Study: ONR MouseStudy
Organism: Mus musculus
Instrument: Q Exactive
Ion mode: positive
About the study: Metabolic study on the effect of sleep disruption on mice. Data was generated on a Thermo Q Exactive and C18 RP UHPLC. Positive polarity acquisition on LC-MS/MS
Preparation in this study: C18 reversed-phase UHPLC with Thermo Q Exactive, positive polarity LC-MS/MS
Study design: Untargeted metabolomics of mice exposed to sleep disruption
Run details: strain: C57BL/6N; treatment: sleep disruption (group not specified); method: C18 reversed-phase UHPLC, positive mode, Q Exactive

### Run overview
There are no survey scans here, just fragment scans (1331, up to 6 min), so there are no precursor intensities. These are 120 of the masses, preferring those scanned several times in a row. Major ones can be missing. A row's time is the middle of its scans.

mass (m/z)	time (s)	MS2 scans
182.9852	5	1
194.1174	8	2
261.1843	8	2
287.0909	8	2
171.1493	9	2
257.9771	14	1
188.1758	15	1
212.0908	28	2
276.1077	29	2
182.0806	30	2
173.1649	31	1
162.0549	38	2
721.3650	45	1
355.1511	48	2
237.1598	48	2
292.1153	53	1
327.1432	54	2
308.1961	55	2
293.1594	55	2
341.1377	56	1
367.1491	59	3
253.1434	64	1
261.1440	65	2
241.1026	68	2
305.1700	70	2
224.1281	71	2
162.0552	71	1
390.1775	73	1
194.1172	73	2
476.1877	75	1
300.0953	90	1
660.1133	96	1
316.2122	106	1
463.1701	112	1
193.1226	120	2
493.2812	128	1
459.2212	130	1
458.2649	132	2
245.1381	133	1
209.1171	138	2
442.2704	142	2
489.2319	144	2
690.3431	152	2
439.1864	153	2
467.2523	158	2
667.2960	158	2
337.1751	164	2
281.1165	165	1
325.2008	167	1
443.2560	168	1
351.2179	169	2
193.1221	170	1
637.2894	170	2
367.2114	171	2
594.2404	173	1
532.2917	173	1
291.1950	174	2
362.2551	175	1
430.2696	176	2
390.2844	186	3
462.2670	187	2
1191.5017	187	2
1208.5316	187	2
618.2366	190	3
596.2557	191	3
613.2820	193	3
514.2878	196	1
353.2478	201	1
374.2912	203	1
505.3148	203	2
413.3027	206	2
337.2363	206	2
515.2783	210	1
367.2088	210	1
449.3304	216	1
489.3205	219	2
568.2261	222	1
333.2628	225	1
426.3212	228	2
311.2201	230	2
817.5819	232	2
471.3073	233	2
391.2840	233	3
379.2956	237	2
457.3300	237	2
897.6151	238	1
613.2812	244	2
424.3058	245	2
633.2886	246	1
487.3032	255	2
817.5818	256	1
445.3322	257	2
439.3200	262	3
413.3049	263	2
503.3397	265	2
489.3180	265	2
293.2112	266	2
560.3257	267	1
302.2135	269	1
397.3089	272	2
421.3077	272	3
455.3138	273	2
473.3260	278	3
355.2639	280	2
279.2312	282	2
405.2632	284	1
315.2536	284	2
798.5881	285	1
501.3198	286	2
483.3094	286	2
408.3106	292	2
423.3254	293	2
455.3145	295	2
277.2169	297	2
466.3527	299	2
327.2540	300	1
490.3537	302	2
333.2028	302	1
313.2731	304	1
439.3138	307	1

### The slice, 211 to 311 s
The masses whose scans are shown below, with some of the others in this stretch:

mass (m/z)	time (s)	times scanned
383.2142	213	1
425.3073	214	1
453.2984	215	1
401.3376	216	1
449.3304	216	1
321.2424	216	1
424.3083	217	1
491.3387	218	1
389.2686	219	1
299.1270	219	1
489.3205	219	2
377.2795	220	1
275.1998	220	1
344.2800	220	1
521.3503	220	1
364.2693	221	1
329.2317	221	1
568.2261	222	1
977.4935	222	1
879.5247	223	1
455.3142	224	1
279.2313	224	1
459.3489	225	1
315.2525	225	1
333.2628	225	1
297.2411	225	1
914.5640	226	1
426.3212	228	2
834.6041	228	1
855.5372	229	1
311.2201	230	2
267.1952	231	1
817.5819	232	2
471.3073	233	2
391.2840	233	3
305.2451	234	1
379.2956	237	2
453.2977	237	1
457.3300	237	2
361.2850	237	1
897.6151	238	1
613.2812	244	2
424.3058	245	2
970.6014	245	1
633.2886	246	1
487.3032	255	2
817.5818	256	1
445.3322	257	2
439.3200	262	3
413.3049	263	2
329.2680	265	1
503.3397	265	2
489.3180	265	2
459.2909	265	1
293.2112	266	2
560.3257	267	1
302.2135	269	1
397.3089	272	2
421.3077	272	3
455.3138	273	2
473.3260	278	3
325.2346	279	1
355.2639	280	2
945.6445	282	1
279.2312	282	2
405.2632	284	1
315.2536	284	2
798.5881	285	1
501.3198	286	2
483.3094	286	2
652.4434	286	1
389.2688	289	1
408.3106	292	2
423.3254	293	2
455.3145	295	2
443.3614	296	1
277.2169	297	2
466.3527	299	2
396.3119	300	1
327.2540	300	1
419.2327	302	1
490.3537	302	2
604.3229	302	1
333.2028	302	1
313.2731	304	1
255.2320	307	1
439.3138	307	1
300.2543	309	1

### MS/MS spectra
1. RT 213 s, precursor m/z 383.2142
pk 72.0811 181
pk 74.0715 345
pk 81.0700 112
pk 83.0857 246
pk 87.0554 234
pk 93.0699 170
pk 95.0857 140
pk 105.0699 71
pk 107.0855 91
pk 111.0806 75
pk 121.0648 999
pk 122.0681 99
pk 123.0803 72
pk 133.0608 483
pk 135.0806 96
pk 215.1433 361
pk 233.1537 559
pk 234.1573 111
By mass alone: 93.0699 C7H9+, 87.0554 C3H7N2O+, 83.0857 C6H11+, 74.0715 C2H8N3+, 72.0811 C4H10N+. No formula scored well. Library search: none.

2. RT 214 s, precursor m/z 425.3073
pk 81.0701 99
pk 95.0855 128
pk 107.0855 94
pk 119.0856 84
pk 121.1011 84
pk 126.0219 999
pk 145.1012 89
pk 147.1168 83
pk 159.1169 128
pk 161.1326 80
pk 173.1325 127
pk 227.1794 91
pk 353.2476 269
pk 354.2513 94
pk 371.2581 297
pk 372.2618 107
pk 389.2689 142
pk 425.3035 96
Tentative composition C24H42NO5+. What was isolated is the M+1 isotope of that ion.

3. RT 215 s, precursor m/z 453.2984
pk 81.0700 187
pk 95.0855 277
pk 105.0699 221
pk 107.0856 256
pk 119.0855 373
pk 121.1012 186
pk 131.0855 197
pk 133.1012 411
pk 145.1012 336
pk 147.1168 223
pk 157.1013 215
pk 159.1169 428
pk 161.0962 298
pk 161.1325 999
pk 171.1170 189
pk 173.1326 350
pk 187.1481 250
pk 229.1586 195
Assigned product ions: 173.1326 C13H17+, 161.1325 C12H17+, 159.1169 C12H15+, 119.0855 C9H11+. Composition C29H41O4+; not identified further.

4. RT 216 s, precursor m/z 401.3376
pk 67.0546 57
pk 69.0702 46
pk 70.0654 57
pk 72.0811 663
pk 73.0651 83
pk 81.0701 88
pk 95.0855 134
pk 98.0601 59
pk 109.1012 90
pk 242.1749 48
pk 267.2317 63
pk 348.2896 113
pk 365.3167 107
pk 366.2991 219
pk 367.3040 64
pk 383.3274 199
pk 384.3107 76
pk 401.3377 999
Peaks explained: 383.3274 C22H43N2O3+, 366.2991 C22H40NO3+, 95.0855 C7H11+, 72.0811 C4H10N+. Likely formula C22H44N2O4 ([M+H]+, ion C22H45N2O4+).

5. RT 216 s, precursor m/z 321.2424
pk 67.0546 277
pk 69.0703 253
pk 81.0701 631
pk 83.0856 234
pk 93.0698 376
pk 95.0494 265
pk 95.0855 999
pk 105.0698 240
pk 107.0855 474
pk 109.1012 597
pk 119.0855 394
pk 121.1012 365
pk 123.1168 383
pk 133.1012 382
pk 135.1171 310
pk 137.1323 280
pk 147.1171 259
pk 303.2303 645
Assigned ions: 303.2303 C20H31O2+, 119.0855 C9H11+, 109.1012 C8H13+, 107.0855 C8H11+, 95.0855 C7H11+, 81.0701 C6H9+. Composition C20H33O3+; not identified further.

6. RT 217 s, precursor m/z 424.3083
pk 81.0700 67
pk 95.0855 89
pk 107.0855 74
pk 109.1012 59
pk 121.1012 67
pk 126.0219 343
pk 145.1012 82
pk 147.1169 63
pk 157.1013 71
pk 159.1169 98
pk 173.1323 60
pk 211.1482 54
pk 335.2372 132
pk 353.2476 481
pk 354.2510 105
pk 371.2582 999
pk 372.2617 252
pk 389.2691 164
Tentatively CC(CCC(=O)O)C1CCC2C3C(=O)C(O)C4CC(O)CCC4(C)C3CCC12C or a related isomer (C24H38O5, [M+NH4]+). A better scan would help confirm this.
Ranked candidates for C24H38O5 [M+NH4]+: 12% CC(CCC(=O)O)C1CCC2C3C(=O)C(O)C4CC(O)CCC4(C)C3CCC12C; 88% none of these

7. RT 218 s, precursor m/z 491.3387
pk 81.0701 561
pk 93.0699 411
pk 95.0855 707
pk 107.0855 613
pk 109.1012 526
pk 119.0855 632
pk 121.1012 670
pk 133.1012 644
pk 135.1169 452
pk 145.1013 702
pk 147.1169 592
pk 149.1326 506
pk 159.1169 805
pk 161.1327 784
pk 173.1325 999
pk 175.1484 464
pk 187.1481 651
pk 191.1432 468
Assigned product ions: 173.1325 C13H17+, 161.1327 C12H17+, 159.1169 C12H15+, 95.0855 C7H11+. Composition C29H47O6+; not identified further.

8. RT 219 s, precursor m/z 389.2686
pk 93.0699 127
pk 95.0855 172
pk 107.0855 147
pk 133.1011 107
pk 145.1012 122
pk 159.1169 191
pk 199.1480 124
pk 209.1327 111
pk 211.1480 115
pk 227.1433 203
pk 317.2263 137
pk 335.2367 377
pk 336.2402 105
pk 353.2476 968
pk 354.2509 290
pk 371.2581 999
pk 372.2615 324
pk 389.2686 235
Elutes with scan 6, and together they fit one molecule, C24H38O5, as [M+NH4]+ there and [M+H-H2O]+ here. The ion is then C24H37O4+.

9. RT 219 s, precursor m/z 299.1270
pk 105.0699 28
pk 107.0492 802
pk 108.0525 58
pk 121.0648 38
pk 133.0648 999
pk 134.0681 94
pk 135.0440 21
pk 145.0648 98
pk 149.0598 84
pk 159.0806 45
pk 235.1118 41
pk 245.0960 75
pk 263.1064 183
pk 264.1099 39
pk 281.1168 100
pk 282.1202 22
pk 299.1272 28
Losses: H2O (water) to 281.1168, H4O2 (two waters) to 263.1064. C18H18O4, seen as [M+H]+. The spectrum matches Enterolactone, O=C1OCC(Cc2cccc(O)c2)C1Cc1cccc(O)c1 (MSI level 2). Isomers are not excluded.

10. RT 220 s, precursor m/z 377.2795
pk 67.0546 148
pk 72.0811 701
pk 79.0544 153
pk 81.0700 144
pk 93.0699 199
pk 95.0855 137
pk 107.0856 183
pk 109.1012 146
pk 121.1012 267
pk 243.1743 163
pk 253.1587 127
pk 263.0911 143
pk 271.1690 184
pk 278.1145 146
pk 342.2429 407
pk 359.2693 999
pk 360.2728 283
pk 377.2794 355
Assigned ions: 359.2693 C22H35N2O2+, 72.0811 C4H10N+. Likely formula C22H36N2O3 ([M+H]+, ion C22H37N2O3+).

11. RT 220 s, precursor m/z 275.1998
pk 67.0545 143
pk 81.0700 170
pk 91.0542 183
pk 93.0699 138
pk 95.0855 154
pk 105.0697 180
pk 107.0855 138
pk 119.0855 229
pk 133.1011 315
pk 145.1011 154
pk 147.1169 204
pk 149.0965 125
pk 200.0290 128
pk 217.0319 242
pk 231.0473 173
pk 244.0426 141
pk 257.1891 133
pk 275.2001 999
Fragment formulas: 145.1011 C11H13+, 119.0855 C9H11+, 105.0697 C8H9+, 95.0855 C7H11+, 91.0542 C7H7+, 81.0700 C6H9+. Composition C18H27O2+; not identified further.

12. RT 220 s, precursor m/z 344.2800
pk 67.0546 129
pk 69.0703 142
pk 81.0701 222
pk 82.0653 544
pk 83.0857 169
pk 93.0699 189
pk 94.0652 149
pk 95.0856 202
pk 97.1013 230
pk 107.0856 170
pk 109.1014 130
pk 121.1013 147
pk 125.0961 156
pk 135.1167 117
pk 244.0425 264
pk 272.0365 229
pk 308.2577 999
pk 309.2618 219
Assigned ions: 308.2577 C19H34NO2+, 97.1013 C7H13+, 95.0856 C7H11+, 93.0699 C7H9+, 82.0653 C5H8N+, 81.0701 C6H9+. Composition C19H38NO4+; not identified further.

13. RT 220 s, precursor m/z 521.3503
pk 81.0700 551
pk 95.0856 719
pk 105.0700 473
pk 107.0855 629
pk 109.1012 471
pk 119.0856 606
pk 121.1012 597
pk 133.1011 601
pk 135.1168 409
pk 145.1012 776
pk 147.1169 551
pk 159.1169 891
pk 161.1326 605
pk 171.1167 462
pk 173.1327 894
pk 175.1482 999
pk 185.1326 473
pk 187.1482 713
Assigned product ions: 175.1482 C13H19+, 173.1327 C13H17+. Likely formula C30H48O7 ([M+H]+, ion C30H49O7+).

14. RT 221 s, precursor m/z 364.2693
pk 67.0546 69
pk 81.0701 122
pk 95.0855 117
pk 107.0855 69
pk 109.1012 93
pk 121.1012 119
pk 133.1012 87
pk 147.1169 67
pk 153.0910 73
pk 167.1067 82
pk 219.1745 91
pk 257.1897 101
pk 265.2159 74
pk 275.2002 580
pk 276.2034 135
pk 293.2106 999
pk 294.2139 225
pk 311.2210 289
Assigned ions: 311.2210 C18H31O4+, 293.2106 C18H29O3+, 275.2002 C18H27O2+, 109.1012 C8H13+, 95.0855 C7H11+, 81.0701 C6H9+. Likely formula C18H34O6 ([M+NH4]+, ion C18H38NO6+).
Ranked candidates for C18H34O6 [M+NH4]+: 46% Phloionic acid, O=C(O)CCCCCCCC(O)C(O)CCCCCCCC(=O)O; 54% none of these

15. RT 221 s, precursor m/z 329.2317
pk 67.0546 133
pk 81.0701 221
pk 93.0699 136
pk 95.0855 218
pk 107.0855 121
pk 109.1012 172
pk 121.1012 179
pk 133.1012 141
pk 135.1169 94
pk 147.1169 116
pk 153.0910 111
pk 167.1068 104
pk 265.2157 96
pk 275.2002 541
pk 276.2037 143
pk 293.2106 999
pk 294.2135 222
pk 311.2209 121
Elutes with scan 14, and together they fit one molecule, C18H34O6, as [M+NH4]+ there and [M+H-H2O]+ here. That would make the ion C18H33O5+.

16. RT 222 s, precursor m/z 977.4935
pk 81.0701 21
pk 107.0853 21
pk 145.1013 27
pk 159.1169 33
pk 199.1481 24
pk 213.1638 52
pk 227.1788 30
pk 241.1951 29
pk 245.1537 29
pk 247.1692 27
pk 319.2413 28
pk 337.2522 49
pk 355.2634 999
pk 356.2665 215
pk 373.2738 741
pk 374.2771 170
Fragment formulas: 373.2738 C24H37O3+, 355.2634 C24H35O2+. Composition C48H81O16S2+; not identified further.
Ranked candidates for C24H40O8S [2M+H]+: 13% Cholic acid 3-sulfate, CC(CCC(=O)O)C1CCC2C3C(O)CC4CC(OS(=O)(=O)O)CCC4(C)C3CC(O)C12C; 87% none of these

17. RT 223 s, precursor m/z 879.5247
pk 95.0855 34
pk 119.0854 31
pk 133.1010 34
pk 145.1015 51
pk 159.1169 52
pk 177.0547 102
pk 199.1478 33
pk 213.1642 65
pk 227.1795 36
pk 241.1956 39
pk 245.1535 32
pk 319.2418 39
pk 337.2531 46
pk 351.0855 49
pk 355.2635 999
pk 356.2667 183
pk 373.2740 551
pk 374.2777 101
By mass alone: 159.1169 C12H15+, 145.1015 C11H13+. No formula scored well. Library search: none.

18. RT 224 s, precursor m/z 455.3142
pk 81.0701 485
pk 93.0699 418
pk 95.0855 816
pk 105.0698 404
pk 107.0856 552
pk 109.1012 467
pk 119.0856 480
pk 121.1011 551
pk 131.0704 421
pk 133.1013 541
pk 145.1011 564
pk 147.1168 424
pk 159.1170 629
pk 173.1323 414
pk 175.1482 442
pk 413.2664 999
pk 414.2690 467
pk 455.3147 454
Assigned ions: 413.2664 C26H37O4+, 159.1170 C12H15+, 145.1011 C11H13+, 107.0856 C8H11+, 95.0855 C7H11+, 81.0701 C6H9+. Composition C29H43O4+; not identified further.

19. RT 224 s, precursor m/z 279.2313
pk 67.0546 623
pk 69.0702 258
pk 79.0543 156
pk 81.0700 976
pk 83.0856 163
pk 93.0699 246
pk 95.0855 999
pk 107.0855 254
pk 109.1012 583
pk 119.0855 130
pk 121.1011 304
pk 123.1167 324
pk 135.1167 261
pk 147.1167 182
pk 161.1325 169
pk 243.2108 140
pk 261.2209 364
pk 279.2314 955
Assigned product ions: 95.0855 C7H11+, 81.0700 C6H9+, 67.0546 C5H7+. Composition C18H31O2+; not identified further.

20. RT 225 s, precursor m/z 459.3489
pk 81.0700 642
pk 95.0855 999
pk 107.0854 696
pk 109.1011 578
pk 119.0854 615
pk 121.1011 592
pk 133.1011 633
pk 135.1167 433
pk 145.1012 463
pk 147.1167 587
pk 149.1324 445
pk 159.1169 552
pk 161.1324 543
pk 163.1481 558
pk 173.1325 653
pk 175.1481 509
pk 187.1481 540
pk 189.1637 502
Peaks explained: 173.1325 C13H17+, 107.0854 C8H11+, 95.0855 C7H11+. Likely formula C29H46O4 ([M+H]+, ion C29H47O4+). Likely class: Prenol lipids.

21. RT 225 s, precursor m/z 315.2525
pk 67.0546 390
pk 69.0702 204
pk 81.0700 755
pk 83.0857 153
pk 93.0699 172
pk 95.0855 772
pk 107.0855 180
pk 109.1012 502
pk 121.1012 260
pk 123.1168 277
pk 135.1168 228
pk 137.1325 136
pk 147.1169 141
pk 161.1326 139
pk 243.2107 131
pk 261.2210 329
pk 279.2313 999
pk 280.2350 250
Fragments: 279.2313 C18H31O2+, 261.2210 C18H29O+, 109.1012 C8H13+, 95.0855 C7H11+, 81.0700 C6H9+, 67.0546 C5H7+. Likely formula C18H34O4 ([M+H]+, ion C18H35O4+).
Ranked candidates for C18H34O4 [M+H]+: 10% 18-hydroxy-(9,10)-epoxy-octadecanoate, O=C(O)CCCCCCCC1OC1CCCCCCCCO; 90% none of these

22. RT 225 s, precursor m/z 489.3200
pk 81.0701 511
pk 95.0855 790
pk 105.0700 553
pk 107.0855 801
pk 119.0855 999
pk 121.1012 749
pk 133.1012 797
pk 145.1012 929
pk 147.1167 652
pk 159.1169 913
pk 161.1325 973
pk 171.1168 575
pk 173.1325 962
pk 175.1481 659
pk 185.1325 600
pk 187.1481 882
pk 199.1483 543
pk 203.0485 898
Fragments: 161.1325 C12H17+, 119.0855 C9H11+. Composition C29H45O6+; not identified further.

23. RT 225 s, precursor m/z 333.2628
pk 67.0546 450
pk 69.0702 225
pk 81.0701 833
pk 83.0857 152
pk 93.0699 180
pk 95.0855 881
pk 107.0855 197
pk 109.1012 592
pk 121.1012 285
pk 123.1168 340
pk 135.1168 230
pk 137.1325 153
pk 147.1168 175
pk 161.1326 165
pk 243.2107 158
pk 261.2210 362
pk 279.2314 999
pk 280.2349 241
Fragments: 279.2314 C18H31O2+, 95.0855 C7H11+. Level 3: related to the [M+H]+ ion of 13,14-dihydro Prostaglandin F1-alpha, CCCCCC(O)CCC1C(O)CC(O)C1CCCCCCC(=O)O, with -C2H2 (-26.0157 Da). Ion C18H37O5+, neutral C18H36O5. Probably C2H2 fewer; the site is not known. The scaffold is a hypothesis.

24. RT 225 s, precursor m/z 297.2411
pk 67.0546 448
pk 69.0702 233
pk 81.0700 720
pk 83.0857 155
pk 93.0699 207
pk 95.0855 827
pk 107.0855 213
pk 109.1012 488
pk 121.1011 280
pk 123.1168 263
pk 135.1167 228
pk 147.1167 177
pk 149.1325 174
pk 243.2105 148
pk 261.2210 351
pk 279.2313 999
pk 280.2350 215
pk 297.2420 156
Elutes with scan 21, and the two masses fit one molecule, C18H34O4, as [M+H]+ there and [M+H-H2O]+ here. That would make the ion C18H33O3+.

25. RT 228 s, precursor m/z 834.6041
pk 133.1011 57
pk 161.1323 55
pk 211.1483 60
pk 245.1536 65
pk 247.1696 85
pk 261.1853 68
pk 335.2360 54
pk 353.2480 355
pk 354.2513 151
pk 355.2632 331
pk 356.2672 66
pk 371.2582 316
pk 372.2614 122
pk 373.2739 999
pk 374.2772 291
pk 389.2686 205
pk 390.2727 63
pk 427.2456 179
[2M+NH4]+ of C24H40O5; probably cholic acid, CC(CCC(=O)O)C1CCC2C3C(O)CC4CC(O)CCC4(C)C3CC(O)C12C or a near isomer. This ion alone may not settle the call.

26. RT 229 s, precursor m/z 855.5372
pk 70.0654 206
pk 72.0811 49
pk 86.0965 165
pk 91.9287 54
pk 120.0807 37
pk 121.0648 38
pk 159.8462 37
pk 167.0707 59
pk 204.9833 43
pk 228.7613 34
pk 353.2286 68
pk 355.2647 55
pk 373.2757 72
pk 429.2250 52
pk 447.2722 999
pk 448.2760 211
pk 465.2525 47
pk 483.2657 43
Elutes with scan 25, and together they fit one molecule, C24H40O5, as [2M+NH4]+ there and [2M+K]+ here. From this scan alone: By mass alone: 86.0965 C5H12N+, 70.0654 C4H8N+. No formula scored well. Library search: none.

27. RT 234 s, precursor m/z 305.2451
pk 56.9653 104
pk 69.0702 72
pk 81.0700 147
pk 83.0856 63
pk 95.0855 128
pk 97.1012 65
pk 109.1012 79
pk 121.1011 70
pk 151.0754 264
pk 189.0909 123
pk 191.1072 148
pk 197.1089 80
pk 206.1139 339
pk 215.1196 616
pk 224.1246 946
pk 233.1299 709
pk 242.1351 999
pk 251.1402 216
Peaks explained: 191.1072 C12H15O2+, 151.0754 C9H11O2+, 81.0700 C6H9+. Likely formula C20H32O2 ([M+H]+, ion C20H33O2+). Much of the strong signal is not assigned to this ion.

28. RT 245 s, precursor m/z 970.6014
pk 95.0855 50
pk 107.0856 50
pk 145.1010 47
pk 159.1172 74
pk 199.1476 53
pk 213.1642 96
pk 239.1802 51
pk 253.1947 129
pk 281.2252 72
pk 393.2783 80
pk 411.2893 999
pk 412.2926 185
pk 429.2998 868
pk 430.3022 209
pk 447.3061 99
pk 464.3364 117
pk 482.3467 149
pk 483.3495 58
By mass alone: 159.1172 C12H15+, 107.0856 C8H11+. No formula scored well. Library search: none.

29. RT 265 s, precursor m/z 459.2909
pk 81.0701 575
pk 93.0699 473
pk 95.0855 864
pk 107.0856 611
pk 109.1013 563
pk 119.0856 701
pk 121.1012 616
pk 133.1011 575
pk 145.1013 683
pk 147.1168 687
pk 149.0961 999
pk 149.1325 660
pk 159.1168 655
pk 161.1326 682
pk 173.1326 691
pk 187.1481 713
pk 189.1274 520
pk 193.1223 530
By mass alone: 173.1326 C13H17+, 161.1326 C12H17+, 145.1013 C11H13+, 119.0856 C9H11+, 95.0855 C7H11+. Candidate ion formulas, none certain: C31H39O3+ 0.15. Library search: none.

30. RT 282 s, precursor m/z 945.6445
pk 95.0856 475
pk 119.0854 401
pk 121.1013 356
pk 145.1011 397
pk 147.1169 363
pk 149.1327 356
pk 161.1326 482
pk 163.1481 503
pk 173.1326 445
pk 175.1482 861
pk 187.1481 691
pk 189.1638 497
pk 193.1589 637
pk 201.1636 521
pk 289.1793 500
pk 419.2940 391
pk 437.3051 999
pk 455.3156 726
Tentative composition C58H89O10+. This ion alone may not settle the call.

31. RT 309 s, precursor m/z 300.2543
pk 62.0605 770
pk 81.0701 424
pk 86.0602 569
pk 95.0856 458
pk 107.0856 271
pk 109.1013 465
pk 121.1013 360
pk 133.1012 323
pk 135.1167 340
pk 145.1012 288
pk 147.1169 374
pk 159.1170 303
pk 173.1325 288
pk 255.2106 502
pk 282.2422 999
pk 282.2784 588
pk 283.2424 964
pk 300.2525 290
By mass alone: 109.1013 C8H13+, 95.0856 C7H11+, 86.0602 C4H8NO+, 81.0701 C6H9+, 62.0605 C2H8NO+. No formula scored well. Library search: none.

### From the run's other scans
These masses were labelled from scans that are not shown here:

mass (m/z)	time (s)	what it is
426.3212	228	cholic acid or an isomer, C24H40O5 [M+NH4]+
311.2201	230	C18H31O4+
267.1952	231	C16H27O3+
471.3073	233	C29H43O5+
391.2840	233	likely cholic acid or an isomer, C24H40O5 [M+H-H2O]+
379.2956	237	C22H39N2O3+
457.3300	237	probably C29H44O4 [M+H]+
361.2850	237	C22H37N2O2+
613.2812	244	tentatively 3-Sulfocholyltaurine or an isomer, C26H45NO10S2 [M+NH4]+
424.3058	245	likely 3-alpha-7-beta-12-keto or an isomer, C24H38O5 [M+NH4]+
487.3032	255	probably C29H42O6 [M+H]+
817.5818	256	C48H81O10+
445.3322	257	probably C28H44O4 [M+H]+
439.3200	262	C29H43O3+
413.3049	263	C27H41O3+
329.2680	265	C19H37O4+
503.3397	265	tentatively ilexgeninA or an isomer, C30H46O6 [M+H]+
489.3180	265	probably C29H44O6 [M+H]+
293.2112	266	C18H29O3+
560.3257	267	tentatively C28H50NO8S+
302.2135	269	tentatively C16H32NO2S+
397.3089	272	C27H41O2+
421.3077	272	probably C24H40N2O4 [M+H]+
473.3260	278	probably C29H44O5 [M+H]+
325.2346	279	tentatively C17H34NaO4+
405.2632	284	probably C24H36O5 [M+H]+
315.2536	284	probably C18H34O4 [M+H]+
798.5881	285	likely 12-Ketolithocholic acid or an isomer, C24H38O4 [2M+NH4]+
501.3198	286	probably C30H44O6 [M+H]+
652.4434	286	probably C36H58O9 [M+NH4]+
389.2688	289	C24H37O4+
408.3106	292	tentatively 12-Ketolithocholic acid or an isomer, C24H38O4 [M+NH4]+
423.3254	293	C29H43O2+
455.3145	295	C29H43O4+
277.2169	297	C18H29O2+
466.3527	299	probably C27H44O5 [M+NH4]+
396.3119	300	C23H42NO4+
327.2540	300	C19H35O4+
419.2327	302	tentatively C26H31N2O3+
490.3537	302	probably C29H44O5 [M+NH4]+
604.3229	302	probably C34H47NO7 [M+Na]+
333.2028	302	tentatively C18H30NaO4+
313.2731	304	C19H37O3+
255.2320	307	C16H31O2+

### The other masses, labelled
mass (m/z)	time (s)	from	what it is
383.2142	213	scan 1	not assigned
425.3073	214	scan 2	perhaps an isotope peak of C24H42NO5+
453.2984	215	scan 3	C29H41O4+
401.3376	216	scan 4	probably C22H44N2O4 [M+H]+
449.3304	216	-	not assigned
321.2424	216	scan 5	C20H33O3+
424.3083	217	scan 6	tentatively CC(CCC(=O)O)C1CCC2C3C(=O)C(O)C4CC(O)CCC4(C)C3CCC12C or an isomer, C24H38O5 [M+NH4]+
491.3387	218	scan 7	C29H47O6+
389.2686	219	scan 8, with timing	probably [M+H-H2O]+ of the molecule that gives 424.3083 (C24H38O5)
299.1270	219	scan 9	putatively Enterolactone, C18H18O4 [M+H]+
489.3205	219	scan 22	C29H45O6+
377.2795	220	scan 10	probably C22H36N2O3 [M+H]+
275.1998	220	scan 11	C18H27O2+
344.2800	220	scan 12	C19H38NO4+
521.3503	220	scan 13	probably C30H48O7 [M+H]+
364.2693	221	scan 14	probably C18H34O6 [M+NH4]+
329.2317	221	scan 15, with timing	probably [M+H-H2O]+ of the molecule that gives 364.2693 (C18H34O6)
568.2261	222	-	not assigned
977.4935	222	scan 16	C48H81O16S2+
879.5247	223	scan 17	not assigned
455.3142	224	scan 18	C29H43O4+
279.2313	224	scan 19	C18H31O2+
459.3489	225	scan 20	probably C29H46O4 [M+H]+
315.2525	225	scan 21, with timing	probably [M+H-H2O]+ of the molecule that gives 333.2628 (C18H36O5)
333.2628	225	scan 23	probably C18H36O5 [M+H]+
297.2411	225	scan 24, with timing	probably [M+H-2H2O]+ of the molecule that gives 333.2628 (C18H36O5)
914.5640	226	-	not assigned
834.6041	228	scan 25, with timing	probably [2M+NH4]+ of the molecule that gives 426.3212 (cholic acid or an isomer)
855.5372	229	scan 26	not assigned
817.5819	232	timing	probably [2M+H]+ of the molecule that gives 426.3212 (cholic acid or an isomer)
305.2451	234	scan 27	probably C20H32O2 [M+H]+ (the spectrum may be mixed)
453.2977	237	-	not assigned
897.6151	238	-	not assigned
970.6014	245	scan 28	not assigned
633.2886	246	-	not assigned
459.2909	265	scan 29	not assigned
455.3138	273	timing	probably [M+H-H2O]+ of the molecule that gives 473.3260 (C29H44O5)
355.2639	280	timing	probably [M+H-2H2O]+ of the molecule that gives 798.5881 (likely 12-Ketolithocholic acid or an isomer)
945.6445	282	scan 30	tentatively C58H89O10+
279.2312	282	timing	probably [M+H-2H2O]+ of the molecule that gives 315.2536 (C18H34O4)
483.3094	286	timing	probably [M+H-H2O]+ of the molecule that gives 501.3198 (C30H44O6)
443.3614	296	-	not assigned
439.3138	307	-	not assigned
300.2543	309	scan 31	not assigned

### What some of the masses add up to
- At 217 s, 2 masses probably come from one molecule, tentatively CC(CCC(=O)O)C1CCC2C3C(=O)C(O)C4CC(O)CCC4(C)C3CCC12C or an isomer (C24H38O5): 424.3083 [M+NH4]+ and 389.2686 [M+H-H2O]+.
- At 221 s, 2 masses probably come from one molecule, C18H34O6: 364.2693 [M+NH4]+ and 329.2317 [M+H-H2O]+.
- At 225 s, 3 masses probably come from one molecule, C18H36O5: 333.2628 [M+H]+, 315.2525 [M+H-H2O]+ and 297.2411 [M+H-2H2O]+.
- At 228 s, 3 masses probably come from one molecule, cholic acid or an isomer (C24H40O5): 426.3212 [M+NH4]+, 817.5819 [2M+H]+ and 834.6041 [2M+NH4]+.
- At 278 s, 2 masses probably come from one molecule, C29H44O5: 473.3260 [M+H]+ and 455.3138 [M+H-H2O]+.
- At 284 s, 2 masses probably come from one molecule, C18H34O4: 315.2536 [M+H]+ and 279.2312 [M+H-2H2O]+.
- At 285 s, 2 masses probably come from one molecule, likely 12-Ketolithocholic acid or an isomer (C24H38O4): 798.5881 [2M+NH4]+ and 355.2639 [M+H-2H2O]+.
- At 286 s, 2 masses probably come from one molecule, C30H44O6: 501.3198 [M+H]+ and 483.3094 [M+H-H2O]+.